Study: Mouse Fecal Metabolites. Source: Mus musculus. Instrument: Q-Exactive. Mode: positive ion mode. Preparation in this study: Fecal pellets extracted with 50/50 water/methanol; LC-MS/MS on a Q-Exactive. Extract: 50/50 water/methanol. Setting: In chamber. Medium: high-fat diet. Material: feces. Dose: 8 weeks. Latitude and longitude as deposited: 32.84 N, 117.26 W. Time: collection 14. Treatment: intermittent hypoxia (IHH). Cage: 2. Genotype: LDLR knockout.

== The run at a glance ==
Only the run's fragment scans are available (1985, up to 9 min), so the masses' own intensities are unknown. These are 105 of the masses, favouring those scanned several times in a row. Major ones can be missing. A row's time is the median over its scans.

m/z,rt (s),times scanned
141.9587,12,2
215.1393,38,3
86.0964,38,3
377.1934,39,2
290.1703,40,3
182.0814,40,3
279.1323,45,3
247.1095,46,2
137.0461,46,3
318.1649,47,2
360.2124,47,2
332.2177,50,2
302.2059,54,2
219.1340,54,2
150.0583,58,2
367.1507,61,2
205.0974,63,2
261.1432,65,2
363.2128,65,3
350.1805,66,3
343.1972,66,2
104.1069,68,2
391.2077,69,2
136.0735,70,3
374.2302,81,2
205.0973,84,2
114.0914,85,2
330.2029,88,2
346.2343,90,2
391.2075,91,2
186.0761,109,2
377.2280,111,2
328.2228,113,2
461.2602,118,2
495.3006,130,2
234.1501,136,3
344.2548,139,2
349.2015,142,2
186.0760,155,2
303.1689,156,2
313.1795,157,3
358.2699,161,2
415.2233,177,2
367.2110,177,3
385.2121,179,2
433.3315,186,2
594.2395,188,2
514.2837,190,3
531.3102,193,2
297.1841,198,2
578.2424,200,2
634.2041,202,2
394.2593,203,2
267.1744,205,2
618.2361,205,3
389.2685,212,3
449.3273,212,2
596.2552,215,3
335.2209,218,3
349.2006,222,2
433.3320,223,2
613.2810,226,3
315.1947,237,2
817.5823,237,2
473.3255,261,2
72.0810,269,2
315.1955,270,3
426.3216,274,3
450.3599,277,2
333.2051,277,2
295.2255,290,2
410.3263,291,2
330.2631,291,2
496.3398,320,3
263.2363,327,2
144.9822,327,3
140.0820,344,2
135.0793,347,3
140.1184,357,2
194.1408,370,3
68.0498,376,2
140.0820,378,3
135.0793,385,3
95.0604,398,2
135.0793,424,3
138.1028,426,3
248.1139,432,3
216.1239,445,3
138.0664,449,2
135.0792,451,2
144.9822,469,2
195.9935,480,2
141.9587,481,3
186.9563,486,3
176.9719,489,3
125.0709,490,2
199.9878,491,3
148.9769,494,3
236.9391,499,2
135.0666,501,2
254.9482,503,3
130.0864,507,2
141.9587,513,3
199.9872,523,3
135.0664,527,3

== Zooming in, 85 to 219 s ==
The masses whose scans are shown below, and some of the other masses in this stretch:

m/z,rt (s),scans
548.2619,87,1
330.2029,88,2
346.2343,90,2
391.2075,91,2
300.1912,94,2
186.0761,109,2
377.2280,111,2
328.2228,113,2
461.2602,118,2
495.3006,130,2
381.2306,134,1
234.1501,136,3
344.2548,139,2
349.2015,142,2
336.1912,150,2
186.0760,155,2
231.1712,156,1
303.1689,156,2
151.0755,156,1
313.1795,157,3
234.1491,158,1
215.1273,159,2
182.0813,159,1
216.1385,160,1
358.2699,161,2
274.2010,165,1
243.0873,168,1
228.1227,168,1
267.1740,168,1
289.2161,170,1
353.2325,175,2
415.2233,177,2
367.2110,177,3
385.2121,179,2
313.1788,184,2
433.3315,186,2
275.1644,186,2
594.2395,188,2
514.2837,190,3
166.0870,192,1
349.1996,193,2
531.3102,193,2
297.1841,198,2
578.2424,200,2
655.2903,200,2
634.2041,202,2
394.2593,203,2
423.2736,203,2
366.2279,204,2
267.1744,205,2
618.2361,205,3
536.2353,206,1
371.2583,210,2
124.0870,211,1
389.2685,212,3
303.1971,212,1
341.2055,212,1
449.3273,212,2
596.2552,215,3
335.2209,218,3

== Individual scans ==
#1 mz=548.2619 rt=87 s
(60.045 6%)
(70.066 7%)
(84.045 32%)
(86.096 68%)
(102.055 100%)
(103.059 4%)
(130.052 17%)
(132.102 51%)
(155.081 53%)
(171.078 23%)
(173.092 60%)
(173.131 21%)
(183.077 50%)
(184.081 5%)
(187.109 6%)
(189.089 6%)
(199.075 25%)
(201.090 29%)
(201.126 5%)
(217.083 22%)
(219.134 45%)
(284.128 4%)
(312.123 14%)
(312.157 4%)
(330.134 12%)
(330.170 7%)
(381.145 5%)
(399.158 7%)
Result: By mass alone: 102.055 C4H8NO2+, 86.096 C5H12N+, 84.045 C4H6NO+, 70.066 C4H8N+, 60.045 C2H6NO+.

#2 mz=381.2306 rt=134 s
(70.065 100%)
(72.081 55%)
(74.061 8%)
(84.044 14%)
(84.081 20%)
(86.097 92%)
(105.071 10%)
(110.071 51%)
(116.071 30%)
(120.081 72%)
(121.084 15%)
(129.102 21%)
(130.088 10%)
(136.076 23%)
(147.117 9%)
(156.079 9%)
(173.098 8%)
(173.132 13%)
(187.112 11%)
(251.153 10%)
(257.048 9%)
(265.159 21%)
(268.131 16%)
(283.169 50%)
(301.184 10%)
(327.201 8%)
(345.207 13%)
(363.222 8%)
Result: By mass alone: 147.117 C11H15+, 120.081 C8H10N+, 116.071 C5H10NO2+, 86.097 C5H12N+, 84.081 C5H10N+, 84.044 C4H6NO+, 74.061 C3H8NO+, 72.081 C4H10N+, 70.065 C4H8N+. Formula candidates: C21H34ClN2O2+ 0.15; C20H34N2O3P+ 0.08.

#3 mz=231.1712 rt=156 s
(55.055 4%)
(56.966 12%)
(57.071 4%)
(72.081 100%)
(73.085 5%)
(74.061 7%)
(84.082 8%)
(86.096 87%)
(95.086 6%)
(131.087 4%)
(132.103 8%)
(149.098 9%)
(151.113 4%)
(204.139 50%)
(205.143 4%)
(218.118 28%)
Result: Likely formula C11H22N2O3 ([M+H]+, ion C11H23N2O3+).
Annotated peaks:
- 95.086 C7H11+
- 86.096 C5H12N+
- 84.082 C5H10N+
- 74.061 C3H8NO+
- 72.081 C4H10N+
- 57.071 C4H9+
- 55.055 C4H7+

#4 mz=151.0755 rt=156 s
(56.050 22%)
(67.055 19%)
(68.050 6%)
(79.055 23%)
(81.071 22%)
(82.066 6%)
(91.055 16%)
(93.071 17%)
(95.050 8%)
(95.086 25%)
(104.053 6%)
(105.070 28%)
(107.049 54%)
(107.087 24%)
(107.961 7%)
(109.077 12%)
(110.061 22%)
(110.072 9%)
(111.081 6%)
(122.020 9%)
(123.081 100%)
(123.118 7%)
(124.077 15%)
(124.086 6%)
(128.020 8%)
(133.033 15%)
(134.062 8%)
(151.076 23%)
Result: Ion formula C9H11O2+; adduct and structure open.
Annotated peaks:
- 151.076 precursor
- 123.081 C8H11O+ loss of CO
- 107.087 C8H11+ loss of CO2
- 107.049 C7H7O+ loss of C2H4O
- 105.070 C8H9+ loss of CH2O2
- 95.086 C7H11+ loss of C2O2
- 95.050 C6H7O+ loss of C3H4O
- 93.071 C7H9+ loss of C2H2O2
- 91.055 C7H7+ loss of C2H4O2
- 81.071 C6H9+ loss of C3H2O2
- 79.055 C6H7+ loss of C3H4O2
- 67.055 C5H7+ loss of C4H4O2

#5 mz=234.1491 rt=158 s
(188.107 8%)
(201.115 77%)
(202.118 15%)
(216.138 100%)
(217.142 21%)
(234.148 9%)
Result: Ion formula C14H20NO2+; adduct and structure open.
Annotated peaks:
- 234.148 precursor
- 216.138 C14H18NO+ loss of H2O
- 201.115 C13H15NO+•
- 188.107 C12H14NO+ loss of C2H6O

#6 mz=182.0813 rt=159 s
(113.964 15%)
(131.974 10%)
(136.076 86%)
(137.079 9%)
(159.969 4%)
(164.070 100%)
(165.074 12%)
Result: Likely formula C9H11NO3 ([M+H]+, ion C9H12NO3+).
Annotated peaks:
- 164.070 C9H10NO2+ loss of H2O
- 136.076 C8H10NO+ loss of CH2O2

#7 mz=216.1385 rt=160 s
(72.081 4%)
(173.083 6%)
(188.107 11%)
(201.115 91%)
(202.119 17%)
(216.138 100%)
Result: Likely formula C14H17NO ([M+H]+, ion C14H18NO+).
Annotated peaks:
- 216.138 precursor
- 201.115 C13H15NO+•
- 188.107 C12H14NO+ loss of C2H4
- 72.081 C4H10N+
Chance of each structure for C14H17NO [M+H]+:
- 6-methoxy-4a-methyl-1,2,3,4-tetrahydrocarbazole, COc1ccc2c(c1)C1(C)CCCCC1=N2: 0.06
- 7-methoxy-9-methyl-1,2,3,4-tetrahydrocarbazole, COc1ccc2c3c(n(C)c2c1)CCCC3: 0.05
- 8-methoxy-5-methyl-2,3,4,9-tetrahydro-1H-carbazole, COc1ccc(C)c2c3c([nH]c12)CCCC3: 0.05
- COc1cc2c3c(c1)c(C)c(C)n3CCC2: 0.04
- 8-methoxy-9-methyl-1,2,3,4-tetrahydrocarbazole, COc1cccc2c3c(n(C)c12)CCCC3: 0.04
- none of these: 0.76

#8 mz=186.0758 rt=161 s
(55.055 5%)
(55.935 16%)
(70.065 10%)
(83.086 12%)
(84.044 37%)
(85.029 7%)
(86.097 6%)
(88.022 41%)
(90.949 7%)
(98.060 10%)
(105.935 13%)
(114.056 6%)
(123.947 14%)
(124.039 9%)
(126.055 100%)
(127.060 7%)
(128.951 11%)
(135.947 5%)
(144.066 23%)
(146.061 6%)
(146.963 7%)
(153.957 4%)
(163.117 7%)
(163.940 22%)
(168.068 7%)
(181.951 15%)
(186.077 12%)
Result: Ion formula C8H12NO4+; adduct and structure open.
Annotated peaks:
- 186.077 precursor
- 144.066 C6H10NO3+ loss of C2H2O
- 126.055 C6H8NO2+ loss of C2H4O2
- 124.039 C6H6NO2+ loss of C2H6O2
- 98.060 C5H8NO+ loss of C3H4O3
- 86.097 C5H12N+ loss of C3O4
- 85.029 C4H5O2+
- 84.044 C4H6NO+
- 83.086 C6H11+
- 70.065 C4H8N+
- 55.055 C4H7+

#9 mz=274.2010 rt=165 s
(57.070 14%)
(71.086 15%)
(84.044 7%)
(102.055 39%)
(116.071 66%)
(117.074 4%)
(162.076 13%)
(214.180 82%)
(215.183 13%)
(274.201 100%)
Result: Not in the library, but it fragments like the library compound (CCCCCCCCNC(CC(=O)O)C(=O)O) offset by +28.0313 = +C2H4. That gives C14H27NO4 ([M+H]+). The formula is firmer than the structure.
Annotated peaks:
- 274.201 precursor
- 214.180 C12H24NO2+ loss of C2H4O2
- 162.076 C6H12NO4+
- 116.071 C5H10NO2+
- 102.055 C4H8NO2+
- 84.044 C4H6NO+
- 71.086 C5H11+
- 57.070 C4H9+

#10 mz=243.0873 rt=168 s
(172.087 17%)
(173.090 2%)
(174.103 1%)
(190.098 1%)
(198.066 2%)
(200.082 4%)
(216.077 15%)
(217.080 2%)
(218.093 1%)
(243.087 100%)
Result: Level 2: lumichrome | C12H10N4O2 | [M+H]+ | Cc1cc2nc3[nH]c(=O)[nH]c(=O)c3nc2cc1C.
Annotated peaks:
- 243.087 precursor
- 216.077 C11H10N3O2+ loss of HCN
- 200.082 C11H10N3O+ loss of HNCO
- 198.066 C11H8N3O+ loss of CH3NO
- 172.087 C10H10N3+ loss of C2HNO2

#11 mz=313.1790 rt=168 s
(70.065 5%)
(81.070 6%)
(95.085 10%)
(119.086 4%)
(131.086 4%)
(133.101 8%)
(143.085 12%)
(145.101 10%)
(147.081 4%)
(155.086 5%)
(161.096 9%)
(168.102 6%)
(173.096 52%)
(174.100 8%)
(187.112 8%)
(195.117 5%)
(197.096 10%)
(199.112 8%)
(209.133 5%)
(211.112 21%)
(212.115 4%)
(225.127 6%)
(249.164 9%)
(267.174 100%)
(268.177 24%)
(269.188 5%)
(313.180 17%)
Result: Ion formula C20H25O3+; adduct and structure open.
Annotated peaks:
- 313.180 precursor
- 269.188 C19H25O+ loss of CO2
- 267.174 C19H23O+ loss of CH2O2
- 249.164 C19H21+ loss of CH2O2 + H2O
- 225.127 C16H17O+ loss of C4H8O2
- 211.112 C15H15O+
- 209.133 C16H17+
- 199.112 C14H15O+
- 197.096 C14H13O+
- 195.117 C15H15+
- 187.112 C13H15O+
- 173.096 C12H13O+
- 161.096 C11H13O+
- 155.086 C12H11+
- 147.081 C10H11O+
- 145.101 C11H13+
- 143.085 C11H11+
- 133.101 C10H13+
- 131.086 C10H11+
- 119.086 C9H11+
- 95.085 C7H11+
- 81.070 C6H9+

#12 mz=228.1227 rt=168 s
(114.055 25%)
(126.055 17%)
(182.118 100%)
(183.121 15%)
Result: Likely formula C11H17NO4 ([M+H]+, ion C11H18NO4+). Likely class: Carboxylic acids and derivatives.
Annotated peaks:
- 182.118 C10H16NO2+ loss of CH2O2
- 126.055 C6H8NO2+
- 114.055 C5H8NO2+
Chance of each structure for C11H17NO4 [M+H]+:
- 2-(2,6-dioxopiperidin-1-yl)-4-methylpentanoic acid, CC(C)CC(C(=O)O)N1C(=O)CCCC1=O: 0.15
- 2-(2,6-dioxopiperidin-1-yl)-3-methylpentanoic acid, CCC(C)C(C(=O)O)N1C(=O)CCCC1=O: 0.14
- 2-(2,6-dioxopiperidin-1-yl)hexanoic acid, CCCCC(C(=O)O)N1C(=O)CCCC1=O: 0.08
- none of these: 0.63

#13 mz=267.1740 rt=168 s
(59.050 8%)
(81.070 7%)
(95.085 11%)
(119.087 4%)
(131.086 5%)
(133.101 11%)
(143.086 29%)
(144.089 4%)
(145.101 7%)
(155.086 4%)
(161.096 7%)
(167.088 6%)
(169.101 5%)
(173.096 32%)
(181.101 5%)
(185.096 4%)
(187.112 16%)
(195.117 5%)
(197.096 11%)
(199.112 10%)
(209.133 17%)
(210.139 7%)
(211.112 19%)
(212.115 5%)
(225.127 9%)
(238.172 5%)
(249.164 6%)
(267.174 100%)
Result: Ion formula C19H23O+; adduct and structure open.
Annotated peaks:
- 267.174 precursor
- 249.164 C19H21+ loss of H2O
- 238.172 C18H22+•
- 225.127 C16H17O+ loss of C3H6
- 211.112 C15H15O+ loss of C4H8
- 209.133 C16H17+ loss of C3H6O
- 199.112 C14H15O+ loss of C5H8
- 197.096 C14H13O+ loss of C5H10
- 195.117 C15H15+ loss of C4H8O
- 187.112 C13H15O+ loss of C6H8
- 185.096 C13H13O+ loss of C6H10
- 181.101 C14H13+ loss of C5H10O
- 173.096 C12H13O+ loss of C7H10
- 169.101 C13H13+ loss of C6H10O
- 161.096 C11H13O+
- 155.086 C12H11+
- 145.101 C11H13+
- 143.086 C11H11+
- 133.101 C10H13+
- 131.086 C10H11+
- 95.085 C7H11+
- 81.070 C6H9+
- 59.050 C3H7O+

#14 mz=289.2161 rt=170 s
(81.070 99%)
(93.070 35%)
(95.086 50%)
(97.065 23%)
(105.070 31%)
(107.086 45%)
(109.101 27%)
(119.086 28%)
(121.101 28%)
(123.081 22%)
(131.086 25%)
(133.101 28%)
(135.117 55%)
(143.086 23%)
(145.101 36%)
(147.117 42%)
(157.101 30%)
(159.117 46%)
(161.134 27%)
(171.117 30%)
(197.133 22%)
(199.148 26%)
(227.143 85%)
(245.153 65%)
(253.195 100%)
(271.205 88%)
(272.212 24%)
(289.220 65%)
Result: C19H28O2, [M+H]+: Dehydroepiandrosterone or an isomer (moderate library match). CC12CCC3C(CC=C4CC(O)CCC43C)C1CCC2=O Could also be androstanedione (CC12CCC3C(CCC4CC(=O)CCC43C)C1CCC2=O).
Annotated peaks:
- 271.205 C19H27O+ loss of H2O
- 253.195 C19H25+ loss of 2 H2O
- 199.148 C15H19+ loss of C4H10O2
- 171.117 C13H15+
- 159.117 C12H15+
- 157.101 C12H13+
- 147.117 C11H15+
- 145.101 C11H13+
- 143.086 C11H11+
- 135.117 C10H15+
- 133.101 C10H13+
- 131.086 C10H11+
- 121.101 C9H13+
- 119.086 C9H11+
- 109.101 C8H13+
- 107.086 C8H11+
- 105.070 C8H9+
- 97.065 C6H9O+
- 95.086 C7H11+
- 93.070 C7H9+
- 81.070 C6H9+

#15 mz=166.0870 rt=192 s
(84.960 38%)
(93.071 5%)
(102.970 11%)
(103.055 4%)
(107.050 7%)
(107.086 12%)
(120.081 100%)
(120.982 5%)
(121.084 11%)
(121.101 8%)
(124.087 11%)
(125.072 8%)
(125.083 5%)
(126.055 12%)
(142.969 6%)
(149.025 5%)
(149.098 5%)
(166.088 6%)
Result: Likely formula C9H11NO2 ([M+H]+, ion C9H12NO2+).
Annotated peaks:
- 166.088 precursor
- 126.055 C6H8NO2+ loss of C3H4
- 120.081 C8H10N+ loss of CH2O2
- 107.086 C8H11+ loss of CHNO2
- 107.050 C7H7O+ loss of C2H5NO
- 103.055 C8H7+ loss of CH5NO2
- 93.071 C7H9+ loss of C2H3NO2
Chance of each structure:
- Cinnamic acid, O=C(O)C=Cc1ccccc1 as [M+NH4]+: 0.10
- Phenylalanine, NC(Cc1ccccc1)C(=O)O as [M+H]+: 0.04
- none of these: 0.86

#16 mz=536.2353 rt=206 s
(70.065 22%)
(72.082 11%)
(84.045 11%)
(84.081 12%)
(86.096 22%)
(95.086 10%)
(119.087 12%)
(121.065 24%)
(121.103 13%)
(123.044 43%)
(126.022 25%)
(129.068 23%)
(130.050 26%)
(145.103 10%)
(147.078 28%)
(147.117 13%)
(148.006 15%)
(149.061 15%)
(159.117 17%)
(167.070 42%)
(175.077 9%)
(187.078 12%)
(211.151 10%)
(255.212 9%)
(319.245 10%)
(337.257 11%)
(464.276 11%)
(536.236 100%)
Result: By mass alone: 159.117 C12H15+, 147.117 C11H15+, 130.050 C5H8NO3+, 119.087 C9H11+, 95.086 C7H11+, 86.096 C5H12N+, 84.081 C5H10N+, 84.045 C4H6NO+, 72.082 C4H10N+, 70.065 C4H8N+.

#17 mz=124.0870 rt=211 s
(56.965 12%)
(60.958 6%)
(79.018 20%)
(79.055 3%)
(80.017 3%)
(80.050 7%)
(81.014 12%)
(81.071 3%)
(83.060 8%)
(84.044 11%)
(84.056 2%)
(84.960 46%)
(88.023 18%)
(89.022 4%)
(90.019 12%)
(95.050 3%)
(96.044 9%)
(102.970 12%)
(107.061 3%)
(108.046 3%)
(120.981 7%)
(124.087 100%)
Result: Tentative composition C6H10N3+.

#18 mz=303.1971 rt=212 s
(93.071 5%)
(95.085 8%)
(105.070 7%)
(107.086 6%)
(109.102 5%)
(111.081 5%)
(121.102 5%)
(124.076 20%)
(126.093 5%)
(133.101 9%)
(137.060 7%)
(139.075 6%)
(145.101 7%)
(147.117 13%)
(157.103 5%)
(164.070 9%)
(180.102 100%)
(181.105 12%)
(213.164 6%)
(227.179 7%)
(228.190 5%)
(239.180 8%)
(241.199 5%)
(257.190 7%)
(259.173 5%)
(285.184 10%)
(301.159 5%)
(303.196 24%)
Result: Tentative composition C19H27O3+. Some main peaks are unassigned, so the spectrum may be mixed.

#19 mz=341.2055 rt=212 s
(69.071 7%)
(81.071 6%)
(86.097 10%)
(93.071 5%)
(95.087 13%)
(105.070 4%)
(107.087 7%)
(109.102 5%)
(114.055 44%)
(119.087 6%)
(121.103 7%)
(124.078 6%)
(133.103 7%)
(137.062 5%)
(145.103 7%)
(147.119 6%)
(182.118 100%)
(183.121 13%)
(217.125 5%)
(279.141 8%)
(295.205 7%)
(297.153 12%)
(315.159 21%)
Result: By mass alone: 114.055 C5H8NO2+, 109.102 C8H13+, 107.087 C8H11+, 95.087 C7H11+, 93.071 C7H9+, 86.097 C5H12N+, 81.071 C6H9+, 69.071 C5H9+.

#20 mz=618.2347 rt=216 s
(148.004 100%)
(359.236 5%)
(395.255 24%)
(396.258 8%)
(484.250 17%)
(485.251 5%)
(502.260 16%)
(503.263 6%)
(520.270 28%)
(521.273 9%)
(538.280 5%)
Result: [M+Na]+ of C26H45NO10S2; a weak lead is 3-Sulfocholyltaurine, CC(CCC(=O)NCCS(=O)(=O)O)C1CCC2C3C(O)CC4CC(OS(=O)(=O)O)CCC4(C)C3CC(O)C12C or something close to it.
Annotated peaks:
- 538.280 C26H45NNaO7S+ loss of SO3
- 520.270 C26H43NNaO6S+ loss of H2O4S
Chance of each structure for C26H45NO10S2 [M+Na]+:
- 3-Sulfocholyltaurine, CC(CCC(=O)NCCS(=O)(=O)O)C1CCC2C3C(O)CC4CC(OS(=O)(=O)O)CCC4(C)C3CC(O)C12C: 0.14
- CC(CCC(=O)NCCS(=O)(=O)O)C1CCC2C3C(OS(=O)(=O)O)CC4CC(O)CCC4(C)C3CC(O)C12C: 0.09
- CC(CCC(=O)NCCS(=O)(=O)O)C1CCC2C3C(OS(=O)(=O)O)C(O)C4CC(O)CCC4(C)C3CCC12C: 0.07
- none of these: 0.70

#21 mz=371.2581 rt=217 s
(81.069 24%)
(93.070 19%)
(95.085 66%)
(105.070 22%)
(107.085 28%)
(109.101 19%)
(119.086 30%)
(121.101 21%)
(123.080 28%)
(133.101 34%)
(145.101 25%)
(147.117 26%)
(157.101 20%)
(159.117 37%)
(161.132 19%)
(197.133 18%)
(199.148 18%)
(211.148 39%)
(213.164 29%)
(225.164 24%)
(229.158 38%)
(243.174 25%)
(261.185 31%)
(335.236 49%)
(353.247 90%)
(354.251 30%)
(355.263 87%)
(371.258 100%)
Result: Ion formula C24H35O3+; adduct and structure open.
Annotated peaks:
- 371.258 precursor
- 353.247 C24H33O2+ loss of H2O
- 335.236 C24H31O+ loss of 2 H2O
- 261.185 C17H25O2+
- 243.174 C17H23O+
- 229.158 C16H21O+
- 225.164 C17H21+
- 213.164 C16H21+
- 211.148 C16H19+
- 199.148 C15H19+
- 197.133 C15H17+
- 161.132 C12H17+
- 159.117 C12H15+
- 157.101 C12H13+
- 147.117 C11H15+
- 145.101 C11H13+
- 133.101 C10H13+
- 123.080 C8H11O+
- 121.101 C9H13+
- 119.086 C9H11+
- 109.101 C8H13+
- 107.085 C8H11+
- 105.070 C8H9+
- 95.085 C7H11+
- 93.070 C7H9+
- 81.069 C6H9+

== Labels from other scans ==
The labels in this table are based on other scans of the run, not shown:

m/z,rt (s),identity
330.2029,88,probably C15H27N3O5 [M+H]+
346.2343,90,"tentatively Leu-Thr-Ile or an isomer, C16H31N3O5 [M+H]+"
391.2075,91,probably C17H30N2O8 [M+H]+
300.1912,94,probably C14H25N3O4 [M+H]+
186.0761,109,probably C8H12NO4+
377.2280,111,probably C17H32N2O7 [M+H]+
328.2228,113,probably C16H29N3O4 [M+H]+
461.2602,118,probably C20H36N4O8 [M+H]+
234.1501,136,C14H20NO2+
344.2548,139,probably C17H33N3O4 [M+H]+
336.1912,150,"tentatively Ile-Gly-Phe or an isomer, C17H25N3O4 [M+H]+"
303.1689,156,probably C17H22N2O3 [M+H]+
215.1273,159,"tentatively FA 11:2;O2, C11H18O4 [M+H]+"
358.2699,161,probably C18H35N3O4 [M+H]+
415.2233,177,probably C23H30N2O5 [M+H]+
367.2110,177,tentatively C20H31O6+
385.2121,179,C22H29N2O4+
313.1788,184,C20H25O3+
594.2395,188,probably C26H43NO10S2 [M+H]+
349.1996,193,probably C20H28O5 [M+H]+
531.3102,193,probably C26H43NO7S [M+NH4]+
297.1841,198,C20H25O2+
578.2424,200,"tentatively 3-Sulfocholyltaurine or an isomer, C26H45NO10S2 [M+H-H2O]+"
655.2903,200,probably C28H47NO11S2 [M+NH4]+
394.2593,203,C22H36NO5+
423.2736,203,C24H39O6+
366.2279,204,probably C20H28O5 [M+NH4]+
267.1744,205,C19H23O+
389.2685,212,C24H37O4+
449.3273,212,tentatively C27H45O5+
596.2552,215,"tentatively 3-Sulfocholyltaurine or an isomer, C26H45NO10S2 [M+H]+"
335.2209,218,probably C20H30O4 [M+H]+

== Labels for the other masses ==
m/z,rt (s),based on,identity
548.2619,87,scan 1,not assigned
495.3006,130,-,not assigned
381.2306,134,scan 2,not assigned
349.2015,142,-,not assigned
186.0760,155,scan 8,C8H12NO4+
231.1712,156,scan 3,probably C11H22N2O3 [M+H]+
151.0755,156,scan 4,C9H11O2+
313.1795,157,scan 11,C20H25O3+
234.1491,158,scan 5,C14H20NO2+
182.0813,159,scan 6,probably C9H11NO3 [M+H]+
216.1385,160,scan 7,probably C14H17NO [M+H]+
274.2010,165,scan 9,probably C14H27NO4 [M+H]+
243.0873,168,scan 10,"putatively lumichrome, C12H10N4O2 [M+H]+"
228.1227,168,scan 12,probably C11H17NO4 [M+H]+
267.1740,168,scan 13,C19H23O+
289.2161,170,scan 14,"tentatively Dehydroepiandrosterone or an isomer, C19H28O2 [M+H]+"
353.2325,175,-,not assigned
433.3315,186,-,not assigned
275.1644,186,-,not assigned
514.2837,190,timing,probably [M+H]+ of the molecule that gives 531.3102 (C26H43NO7S)
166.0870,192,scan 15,probably C9H11NO2 [M+H]+
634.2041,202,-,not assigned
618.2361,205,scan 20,"tentatively 3-Sulfocholyltaurine or an isomer, C26H45NO10S2 [M+Na]+"
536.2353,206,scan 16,not assigned
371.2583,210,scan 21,C24H35O3+
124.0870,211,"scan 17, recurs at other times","tentatively C6H10N3+ (perhaps background, or a peak's tail)"
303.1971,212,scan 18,tentatively C19H27O3+ (the spectrum may be mixed)
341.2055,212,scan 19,not assigned

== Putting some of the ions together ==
- At 193 s, 2 masses probably come from one molecule, C26H43NO7S: 531.3102 [M+NH4]+ and 514.2837 [M+H]+.